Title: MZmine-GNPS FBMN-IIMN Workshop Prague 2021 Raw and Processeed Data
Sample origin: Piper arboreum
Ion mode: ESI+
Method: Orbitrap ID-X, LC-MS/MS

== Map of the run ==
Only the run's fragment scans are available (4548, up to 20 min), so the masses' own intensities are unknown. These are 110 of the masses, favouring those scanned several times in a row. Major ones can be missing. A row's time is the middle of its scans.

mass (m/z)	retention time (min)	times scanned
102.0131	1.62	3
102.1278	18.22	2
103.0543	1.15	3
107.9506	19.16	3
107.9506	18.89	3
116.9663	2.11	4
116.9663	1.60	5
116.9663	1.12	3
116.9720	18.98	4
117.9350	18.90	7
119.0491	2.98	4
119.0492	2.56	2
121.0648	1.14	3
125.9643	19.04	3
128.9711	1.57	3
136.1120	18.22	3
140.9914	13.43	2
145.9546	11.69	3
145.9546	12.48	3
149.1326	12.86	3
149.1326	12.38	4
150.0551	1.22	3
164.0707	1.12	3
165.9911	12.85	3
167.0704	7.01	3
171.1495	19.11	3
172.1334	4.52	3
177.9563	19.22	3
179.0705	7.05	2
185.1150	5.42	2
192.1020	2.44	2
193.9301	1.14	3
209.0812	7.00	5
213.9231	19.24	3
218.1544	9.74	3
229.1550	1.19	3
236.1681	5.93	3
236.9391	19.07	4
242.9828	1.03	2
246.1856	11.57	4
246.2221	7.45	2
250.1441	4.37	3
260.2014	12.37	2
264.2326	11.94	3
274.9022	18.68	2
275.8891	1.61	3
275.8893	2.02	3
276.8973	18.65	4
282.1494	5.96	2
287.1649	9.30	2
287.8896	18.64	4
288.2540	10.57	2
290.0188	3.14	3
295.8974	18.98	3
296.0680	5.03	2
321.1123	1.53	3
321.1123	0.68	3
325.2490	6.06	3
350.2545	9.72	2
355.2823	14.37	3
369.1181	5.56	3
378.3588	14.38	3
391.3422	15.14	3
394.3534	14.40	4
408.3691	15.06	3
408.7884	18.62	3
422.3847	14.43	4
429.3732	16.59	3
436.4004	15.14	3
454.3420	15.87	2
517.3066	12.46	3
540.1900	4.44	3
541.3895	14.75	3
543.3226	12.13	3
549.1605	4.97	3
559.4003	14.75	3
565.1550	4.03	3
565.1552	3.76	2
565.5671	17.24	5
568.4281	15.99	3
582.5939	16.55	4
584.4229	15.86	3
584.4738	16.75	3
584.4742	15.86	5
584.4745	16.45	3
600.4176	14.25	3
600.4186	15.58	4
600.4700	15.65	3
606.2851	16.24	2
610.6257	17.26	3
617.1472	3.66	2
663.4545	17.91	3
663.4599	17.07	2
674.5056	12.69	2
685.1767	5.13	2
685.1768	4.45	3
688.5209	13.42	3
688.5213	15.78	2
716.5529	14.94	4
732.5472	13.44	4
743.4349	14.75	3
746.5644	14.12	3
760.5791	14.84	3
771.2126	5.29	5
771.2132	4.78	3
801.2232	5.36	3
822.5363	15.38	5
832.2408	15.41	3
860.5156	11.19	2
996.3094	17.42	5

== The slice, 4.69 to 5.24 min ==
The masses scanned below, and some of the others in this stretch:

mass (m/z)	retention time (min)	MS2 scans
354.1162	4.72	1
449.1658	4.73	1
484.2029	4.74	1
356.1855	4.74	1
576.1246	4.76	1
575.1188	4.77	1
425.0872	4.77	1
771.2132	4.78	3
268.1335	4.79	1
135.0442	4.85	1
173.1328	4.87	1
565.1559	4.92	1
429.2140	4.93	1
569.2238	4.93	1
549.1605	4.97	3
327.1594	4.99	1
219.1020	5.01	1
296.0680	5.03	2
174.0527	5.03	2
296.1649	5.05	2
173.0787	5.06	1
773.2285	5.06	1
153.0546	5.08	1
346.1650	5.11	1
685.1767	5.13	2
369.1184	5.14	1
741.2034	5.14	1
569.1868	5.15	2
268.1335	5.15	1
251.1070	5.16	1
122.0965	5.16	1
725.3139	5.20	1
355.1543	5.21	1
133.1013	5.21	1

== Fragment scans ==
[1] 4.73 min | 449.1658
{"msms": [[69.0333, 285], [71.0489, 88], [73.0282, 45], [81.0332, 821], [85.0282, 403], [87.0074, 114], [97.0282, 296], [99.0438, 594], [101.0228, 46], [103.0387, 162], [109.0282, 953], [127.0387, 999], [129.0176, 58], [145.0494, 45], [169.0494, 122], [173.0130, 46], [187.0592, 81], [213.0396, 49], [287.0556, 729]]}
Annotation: Best ion formula, uncertain: C19H29O12+.
Peak formulas, by exact mass:
69.0333 = C4H5O+
71.0489 = C4H7O+
73.0282 = C3H5O2+
81.0332 = C5H5O+
85.0282 = C4H5O2+
87.0074 = C3H3O3+
97.0282 = C5H5O2+
99.0438 = C5H7O2+
101.0228 = C4H5O3+
103.0387 = C4H7O3+
109.0282 = C6H5O2+
127.0387 = C6H7O3+
129.0176 = C5H5O4+
145.0494 = C6H9O4+
169.0494 = C8H9O4+
187.0592 = C8H11O5+
213.0396 = C9H9O6+

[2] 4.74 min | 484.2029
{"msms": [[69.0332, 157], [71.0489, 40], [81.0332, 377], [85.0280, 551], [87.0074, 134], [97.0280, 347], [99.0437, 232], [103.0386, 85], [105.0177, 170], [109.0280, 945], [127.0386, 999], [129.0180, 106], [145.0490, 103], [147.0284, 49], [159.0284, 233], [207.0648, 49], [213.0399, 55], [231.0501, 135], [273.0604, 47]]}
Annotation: Likely formula C19H30O13 ([M+NH4]+, ion C19H34NO13+).
Peak formulas, by exact mass:
69.0332 = C4H5O+
71.0489 = C4H7O+
81.0332 = C5H5O+
85.0280 = C4H5O2+
87.0074 = C3H3O3+
97.0280 = C5H5O2+
99.0437 = C5H7O2+
103.0386 = C4H7O3+
105.0177 = C3H5O4+
109.0280 = C6H5O2+
127.0386 = C6H7O3+
129.0180 = C5H5O4+
145.0490 = C6H9O4+
147.0284 = C5H7O5+
159.0284 = C6H7O5+
207.0648 = C11H11O4+
231.0501 = C9H11O7+

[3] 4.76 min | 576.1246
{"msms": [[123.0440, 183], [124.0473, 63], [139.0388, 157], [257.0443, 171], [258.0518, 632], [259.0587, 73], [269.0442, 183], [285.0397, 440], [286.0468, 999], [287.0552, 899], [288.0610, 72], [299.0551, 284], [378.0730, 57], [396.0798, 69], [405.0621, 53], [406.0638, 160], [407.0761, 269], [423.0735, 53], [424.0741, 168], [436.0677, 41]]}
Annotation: Best ion formula, uncertain: C30H23O12+. The selected precursor is its M+1 isotope peak.

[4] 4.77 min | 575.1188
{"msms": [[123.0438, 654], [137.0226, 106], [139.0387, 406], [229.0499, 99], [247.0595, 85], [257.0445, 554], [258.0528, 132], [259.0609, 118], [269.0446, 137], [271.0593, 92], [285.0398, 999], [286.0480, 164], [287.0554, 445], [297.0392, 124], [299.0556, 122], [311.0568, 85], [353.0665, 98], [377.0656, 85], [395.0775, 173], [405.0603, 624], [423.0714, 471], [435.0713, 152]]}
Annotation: Likely formula C30H22O12 ([M+H]+, ion C30H23O12+).
Peak formulas, by exact mass:
123.0438 = C7H7O2+
137.0226 = C7H5O3+
139.0387 = C7H7O3+
229.0499 = C13H9O4+
247.0595 = C13H11O5+
257.0445 = C14H9O5+
269.0446 = C15H9O5+
271.0593 = C15H11O5+
287.0554 = C15H11O6+
297.0392 = C16H9O6+
377.0656 = C21H13O7+
405.0603 = C22H13O8+
423.0714 = C22H15O9+
435.0713 = C23H15O9+

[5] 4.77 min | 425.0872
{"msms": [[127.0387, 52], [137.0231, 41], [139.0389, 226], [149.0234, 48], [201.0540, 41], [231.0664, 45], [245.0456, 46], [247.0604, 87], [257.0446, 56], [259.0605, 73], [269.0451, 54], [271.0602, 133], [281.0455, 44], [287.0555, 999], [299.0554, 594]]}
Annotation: Ion formula C22H17O9+; adduct and structure open.

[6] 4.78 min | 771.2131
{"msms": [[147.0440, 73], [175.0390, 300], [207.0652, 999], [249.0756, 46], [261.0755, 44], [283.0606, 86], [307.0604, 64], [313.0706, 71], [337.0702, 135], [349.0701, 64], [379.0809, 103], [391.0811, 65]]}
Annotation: Ion formula C37H39O18+; adduct and structure open.
Peak formulas, by exact mass:
147.0440 = C9H7O2+
175.0390 = C10H7O3+
207.0652 = C11H11O4+
249.0756 = C13H13O5+
261.0755 = C14H13O5+
307.0604 = C18H11O5+
313.0706 = C17H13O6+
337.0702 = C19H13O6+
349.0701 = C20H13O6+
379.0809 = C21H15O7+
391.0811 = C22H15O7+

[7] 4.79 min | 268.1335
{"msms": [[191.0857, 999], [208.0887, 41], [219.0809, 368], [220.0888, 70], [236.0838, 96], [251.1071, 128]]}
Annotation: Ion formula C17H18NO2+; adduct and structure open. Class: Aporphines.
Peak formulas, by exact mass:
191.0857 = C15H11+ loss of C2H7NO2

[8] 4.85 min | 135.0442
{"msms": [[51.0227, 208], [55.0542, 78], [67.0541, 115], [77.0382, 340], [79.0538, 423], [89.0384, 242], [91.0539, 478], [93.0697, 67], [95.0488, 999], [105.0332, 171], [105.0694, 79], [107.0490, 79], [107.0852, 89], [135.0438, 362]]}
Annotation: Ion formula C8H7O2+; adduct and structure open.
Peak formulas, by exact mass:
51.0227 = C4H3+ loss of C4H4O2
77.0382 = C6H5+ loss of C2H2O2
79.0538 = C6H7+ loss of C2O2
89.0384 = C7H5+ loss of CH2O2
91.0539 = C7H7+ loss of CO2
105.0332 = C7H5O+ loss of CH2O
107.0490 = C7H7O+ loss of CO
135.0438 = precursor

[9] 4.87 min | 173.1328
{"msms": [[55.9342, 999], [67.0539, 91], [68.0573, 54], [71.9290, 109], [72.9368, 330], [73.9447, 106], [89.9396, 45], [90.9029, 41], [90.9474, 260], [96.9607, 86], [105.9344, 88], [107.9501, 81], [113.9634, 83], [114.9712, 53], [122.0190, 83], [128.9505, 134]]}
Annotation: Likely inorganic or metal-containing ion.

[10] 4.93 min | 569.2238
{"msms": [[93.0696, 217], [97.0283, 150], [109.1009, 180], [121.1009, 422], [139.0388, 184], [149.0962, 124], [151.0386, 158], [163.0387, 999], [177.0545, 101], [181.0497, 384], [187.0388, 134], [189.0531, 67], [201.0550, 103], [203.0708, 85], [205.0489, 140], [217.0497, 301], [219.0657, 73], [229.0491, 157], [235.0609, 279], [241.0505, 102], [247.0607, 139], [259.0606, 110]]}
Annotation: Ion formula C27H37O13+; adduct and structure open.
Peak formulas, by exact mass:
93.0696 = C7H9+
97.0283 = C5H5O2+
109.1009 = C8H13+
121.1009 = C9H13+
139.0388 = C7H7O3+
149.0962 = C10H13O+
151.0386 = C8H7O3+
163.0387 = C9H7O3+
177.0545 = C10H9O3+
181.0497 = C9H9O4+
187.0388 = C11H7O3+
189.0531 = C11H9O3+
205.0489 = C11H9O4+
217.0497 = C12H9O4+
229.0491 = C13H9O4+

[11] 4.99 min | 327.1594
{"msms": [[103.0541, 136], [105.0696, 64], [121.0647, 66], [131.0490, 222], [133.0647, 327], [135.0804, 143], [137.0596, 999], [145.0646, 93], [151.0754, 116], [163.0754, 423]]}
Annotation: Ion formula C20H23O4+; adduct and structure open.
Peak formulas, by exact mass:
103.0541 = C8H7+
105.0696 = C8H9+
121.0647 = C8H9O+
131.0490 = C9H7O+
133.0647 = C9H9O+
135.0804 = C9H11O+
137.0596 = C8H9O2+
145.0646 = C10H9O+
151.0754 = C9H11O2+
163.0754 = C10H11O2+

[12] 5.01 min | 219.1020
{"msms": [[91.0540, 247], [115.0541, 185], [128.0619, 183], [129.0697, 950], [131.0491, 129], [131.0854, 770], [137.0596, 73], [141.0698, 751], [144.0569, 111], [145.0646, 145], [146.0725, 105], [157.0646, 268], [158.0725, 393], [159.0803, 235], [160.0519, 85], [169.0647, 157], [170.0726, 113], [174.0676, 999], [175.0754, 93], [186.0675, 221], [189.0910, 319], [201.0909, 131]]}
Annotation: Ion formula C13H15O3+; adduct and structure open.
Peak formulas, by exact mass:
91.0540 = C7H7+
115.0541 = C9H7+
128.0619 = C10H8+•
129.0697 = C10H9+ loss of C3H6O3
131.0491 = C9H7O+ loss of C4H8O2
131.0854 = C10H11+ loss of C3H4O3
137.0596 = C8H9O2+ loss of C5H6O
141.0698 = C11H9+ loss of C2H6O3
144.0569 = C10H8O+•
145.0646 = C10H9O+ loss of C3H6O2
146.0725 = C10H10O+•
157.0646 = C11H9O+ loss of C2H6O2
158.0725 = C11H10O+•
159.0803 = C11H11O+ loss of C2H4O2
169.0647 = C12H9O+
170.0726 = C12H10O+•
174.0676 = C11H10O2+•
175.0754 = C11H11O2+ loss of C2H4O
186.0675 = C12H10O2+•
189.0910 = C12H13O2+ loss of CH2O
201.0909 = C13H13O2+ loss of H2O

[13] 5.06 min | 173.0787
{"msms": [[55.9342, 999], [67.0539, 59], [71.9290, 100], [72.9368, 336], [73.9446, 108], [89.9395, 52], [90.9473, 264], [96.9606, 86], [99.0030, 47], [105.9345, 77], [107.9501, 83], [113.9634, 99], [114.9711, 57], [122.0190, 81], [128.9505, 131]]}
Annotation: Likely inorganic or metal-containing ion.

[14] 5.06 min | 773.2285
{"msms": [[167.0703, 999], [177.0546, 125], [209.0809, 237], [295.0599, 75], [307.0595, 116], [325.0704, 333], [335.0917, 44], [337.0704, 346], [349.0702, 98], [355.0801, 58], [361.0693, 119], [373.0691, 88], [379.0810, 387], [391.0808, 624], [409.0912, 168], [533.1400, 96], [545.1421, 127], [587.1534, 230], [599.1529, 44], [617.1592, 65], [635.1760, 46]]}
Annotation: Likely formula C37H40O18 ([M+H]+, ion C37H41O18+). Class: Flavonoids.
Peak formulas, by exact mass:
167.0703 = C9H11O3+
177.0546 = C10H9O3+
209.0809 = C11H13O4+
295.0599 = C17H11O5+
307.0595 = C18H11O5+
325.0704 = C18H13O6+
335.0917 = C20H15O5+
337.0704 = C19H13O6+
349.0702 = C20H13O6+
355.0801 = C19H15O7+
361.0693 = C21H13O6+
373.0691 = C22H13O6+
379.0810 = C21H15O7+
391.0808 = C22H15O7+
409.0912 = C22H17O8+
545.1421 = C30H25O10+
635.1760 = C33H31O13+
Candidates for C37H40O18 [M+H]+, with the chance of each:
COc1cc(CCC(=O)OC2C(c3c(O)c(C4OC(CO)C(O)C(O)C4O)c(O)c4c(=O)cc(-c5ccc(O)cc5)oc34)OCC(O)C2O)cc(OC)c1O (in silico) 0.10
COc1cc(CCC(=O)OC2C(c3c(O)c(C4OC(CO)C(O)C(O)C4O)c4oc(-c5ccc(O)cc5)cc(=O)c4c3O)OCC(O)C2O)cc(OC)c1O (in silico) 0.03
something else 0.87

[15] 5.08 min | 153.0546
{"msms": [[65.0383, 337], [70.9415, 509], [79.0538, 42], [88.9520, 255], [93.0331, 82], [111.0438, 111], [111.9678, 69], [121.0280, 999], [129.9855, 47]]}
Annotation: Likely formula C8H8O3 ([M+H]+, ion C8H9O3+).
Peak formulas, by exact mass:
65.0383 = C5H5+ loss of C3H4O3
79.0538 = C6H7+ loss of C2H2O3
93.0331 = C6H5O+ loss of C2H4O2
111.0438 = C6H7O2+ loss of C2H2O
121.0280 = C7H5O2+ loss of CH4O
Candidates for C8H8O3 [M+H]+, with the chance of each:
Methyl salicylate, COC(=O)c1ccccc1O 0.41
something else 0.59

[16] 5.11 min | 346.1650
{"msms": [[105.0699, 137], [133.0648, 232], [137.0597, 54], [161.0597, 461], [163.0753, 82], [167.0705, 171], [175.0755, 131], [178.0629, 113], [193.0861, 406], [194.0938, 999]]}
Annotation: Ion formula C19H24NO5+; adduct and structure open.
Peak formulas, by exact mass:
105.0699 = C8H9+
133.0648 = C9H9O+
137.0597 = C8H9O2+
161.0597 = C10H9O2+
163.0753 = C10H11O2+
167.0705 = C9H11O3+
175.0755 = C11H11O2+
178.0629 = C10H10O3+•
193.0861 = C11H13O3+
194.0938 = C11H14O3+•

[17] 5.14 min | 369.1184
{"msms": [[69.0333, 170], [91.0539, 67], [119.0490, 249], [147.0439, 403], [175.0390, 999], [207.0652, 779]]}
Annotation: Ion formula C17H21O9+; adduct and structure open.
Peak formulas, by exact mass:
69.0333 = C4H5O+
91.0539 = C7H7+
119.0490 = C8H7O+
147.0439 = C9H7O2+
175.0390 = C10H7O3+
207.0652 = C11H11O4+
Candidates for C17H22O10 [M+H-H2O]+, with the chance of each:
COc1cc(C=CC(=O)OC2C(O)C(O)OC(CO)C2O)cc(OC)c1O 0.06
Sinapoylhexoside, COc1cc(C=CC(=O)OC2OC(CO)C(O)C(O)C2O)cc(OC)c1O 0.05
COc1cc(C=CC(=O)OCC2OC(O)C(O)C(O)C2O)cc(OC)c1O 0.04
something else 0.85

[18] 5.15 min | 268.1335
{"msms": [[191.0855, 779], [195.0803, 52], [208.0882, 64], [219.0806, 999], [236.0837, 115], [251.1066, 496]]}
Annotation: Tentative: 1-methoxy-5,6,6a,7-tetrahydro-4H-dibenzo[de,g]quinolin-2-ol (C17H17NO2, [M+H]+), COc1c(O)cc2c3c1-c1ccccc1CC3NCC2, or a close isomer. Belongs to Alkaloids and derivatives / Aporphines.
Peak formulas, by exact mass:
191.0855 = C15H11+ loss of C2H7NO2
219.0806 = C16H11O+
251.1066 = C17H15O2+ loss of NH3

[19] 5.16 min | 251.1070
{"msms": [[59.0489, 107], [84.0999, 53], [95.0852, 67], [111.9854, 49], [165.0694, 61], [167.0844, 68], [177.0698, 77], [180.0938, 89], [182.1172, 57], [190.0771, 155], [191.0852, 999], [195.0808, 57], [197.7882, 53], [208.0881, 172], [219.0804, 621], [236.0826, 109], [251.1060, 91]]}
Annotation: Elutes with scan 18, and together they fit one molecule, C17H17NO2, as [M+H]+ there and [M+H-NH3]+ here. That would make the ion C17H15O2+.
Peak formulas, by exact mass:
59.0489 = C3H7O+
165.0694 = C13H9+ loss of C4H6O2
167.0844 = C13H11+ loss of C4H4O2
177.0698 = C14H9+ loss of C3H6O2
190.0771 = C15H10+•
191.0852 = C15H11+ loss of C2H4O2
195.0808 = C14H11O+ loss of C3H4O
208.0881 = C15H12O+•
219.0804 = C16H11O+ loss of CH4O
236.0826 = C16H12O2+•
251.1060 = precursor

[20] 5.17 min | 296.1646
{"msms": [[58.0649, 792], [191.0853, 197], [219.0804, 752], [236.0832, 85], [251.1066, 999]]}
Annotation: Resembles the [M]+ spectrum of Magnoflorine (COc1ccc2c(c1O)-c1c(O)c(OC)cc3c1C(C2)[N+](C)(C)CC3, m/z 342.1700); the precursor differs by -CH2O2. Ion formula C19H22NO2+. The link is tentative.
Peak formulas, by exact mass:
58.0649 = C3H8N+
191.0853 = C15H11+
219.0804 = C16H11O+
251.1066 = C17H15O2+ loss of C2H7N

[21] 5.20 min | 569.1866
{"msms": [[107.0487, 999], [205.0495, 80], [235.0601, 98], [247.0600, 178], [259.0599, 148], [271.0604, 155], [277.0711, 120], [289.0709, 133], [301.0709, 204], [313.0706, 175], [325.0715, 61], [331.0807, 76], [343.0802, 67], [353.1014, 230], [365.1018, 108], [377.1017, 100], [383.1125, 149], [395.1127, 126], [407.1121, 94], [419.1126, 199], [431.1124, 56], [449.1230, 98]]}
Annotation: Likely formula C26H32O14 ([M+H]+, ion C26H33O14+).
Peak formulas, by exact mass:
107.0487 = C7H7O+
205.0495 = C11H9O4+
235.0601 = C12H11O5+
247.0600 = C13H11O5+
259.0599 = C14H11O5+
271.0604 = C15H11O5+
277.0711 = C14H13O6+
289.0709 = C15H13O6+
301.0709 = C16H13O6+
313.0706 = C17H13O6+
331.0807 = C17H15O7+
343.0802 = C18H15O7+
407.1121 = C23H19O7+
419.1126 = C24H19O7+
449.1230 = C25H21O8+

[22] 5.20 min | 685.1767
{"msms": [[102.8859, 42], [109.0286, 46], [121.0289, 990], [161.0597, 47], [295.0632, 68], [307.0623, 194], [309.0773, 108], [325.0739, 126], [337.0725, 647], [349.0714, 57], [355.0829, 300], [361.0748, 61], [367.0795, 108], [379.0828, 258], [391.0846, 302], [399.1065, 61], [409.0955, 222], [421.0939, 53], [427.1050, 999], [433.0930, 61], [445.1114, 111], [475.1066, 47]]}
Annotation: Ion formula C33H33O16+; adduct and structure open. A better scan would help confirm this.

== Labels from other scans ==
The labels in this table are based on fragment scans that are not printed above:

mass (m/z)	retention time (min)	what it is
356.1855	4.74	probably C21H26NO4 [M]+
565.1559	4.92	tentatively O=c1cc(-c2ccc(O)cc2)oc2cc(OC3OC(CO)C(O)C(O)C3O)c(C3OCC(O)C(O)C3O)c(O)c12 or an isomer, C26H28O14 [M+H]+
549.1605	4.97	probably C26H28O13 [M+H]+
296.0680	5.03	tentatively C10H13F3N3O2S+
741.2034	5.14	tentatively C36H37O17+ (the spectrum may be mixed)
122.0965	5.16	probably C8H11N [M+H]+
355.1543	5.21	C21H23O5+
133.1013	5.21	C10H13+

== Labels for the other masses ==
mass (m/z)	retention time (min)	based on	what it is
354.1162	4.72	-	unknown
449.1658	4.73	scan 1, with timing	probably [M+H-H2O]+ of the molecule that gives 484.2029 (C19H30O13)
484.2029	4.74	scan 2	probably C19H30O13 [M+NH4]+
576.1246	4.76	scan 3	perhaps an isotope peak of C30H23O12+
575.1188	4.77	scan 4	probably C30H22O12 [M+H]+
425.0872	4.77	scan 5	probably C22H17O9+
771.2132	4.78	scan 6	C37H39O18+
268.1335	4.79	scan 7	C17H18NO2+
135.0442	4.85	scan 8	C8H7O2+
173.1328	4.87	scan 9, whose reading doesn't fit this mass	unknown
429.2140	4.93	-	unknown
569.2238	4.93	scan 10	C27H37O13+
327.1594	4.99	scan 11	C20H23O4+
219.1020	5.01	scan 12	C13H15O3+
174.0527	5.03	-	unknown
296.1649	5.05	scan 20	C19H22NO2+
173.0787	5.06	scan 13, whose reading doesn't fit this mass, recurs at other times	unknown (perhaps background, or a peak's tail)
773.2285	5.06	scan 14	probably C37H40O18 [M+H]+
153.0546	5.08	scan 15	probably C8H8O3 [M+H]+
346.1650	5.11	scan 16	C19H24NO5+
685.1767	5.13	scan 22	probably C33H33O16+
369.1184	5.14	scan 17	C17H21O9+
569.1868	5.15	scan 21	probably C26H32O14 [M+H]+
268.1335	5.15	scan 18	tentatively 1-methoxy-5,6,6a,7-tetrahydro-4H-dibenzo[de,g]quinolin-2-ol or an isomer, C17H17NO2 [M+H]+
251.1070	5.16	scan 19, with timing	probably [M+H-NH3]+ of the molecule that gives 268.1335 (C17H17NO2)
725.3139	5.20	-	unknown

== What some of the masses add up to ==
- At 4.74 min, 2 masses probably come from one molecule, C19H30O13: 484.2029 [M+NH4]+ and 449.1658 [M+H-H2O]+.
- At 5.15 min, 2 masses probably come from one molecule, tentatively 1-methoxy-5,6,6a,7-tetrahydro-4H-dibenzo[de,g]quinolin-2-ol or an isomer (C17H17NO2): 268.1335 [M+H]+ and 251.1070 [M+H-NH3]+.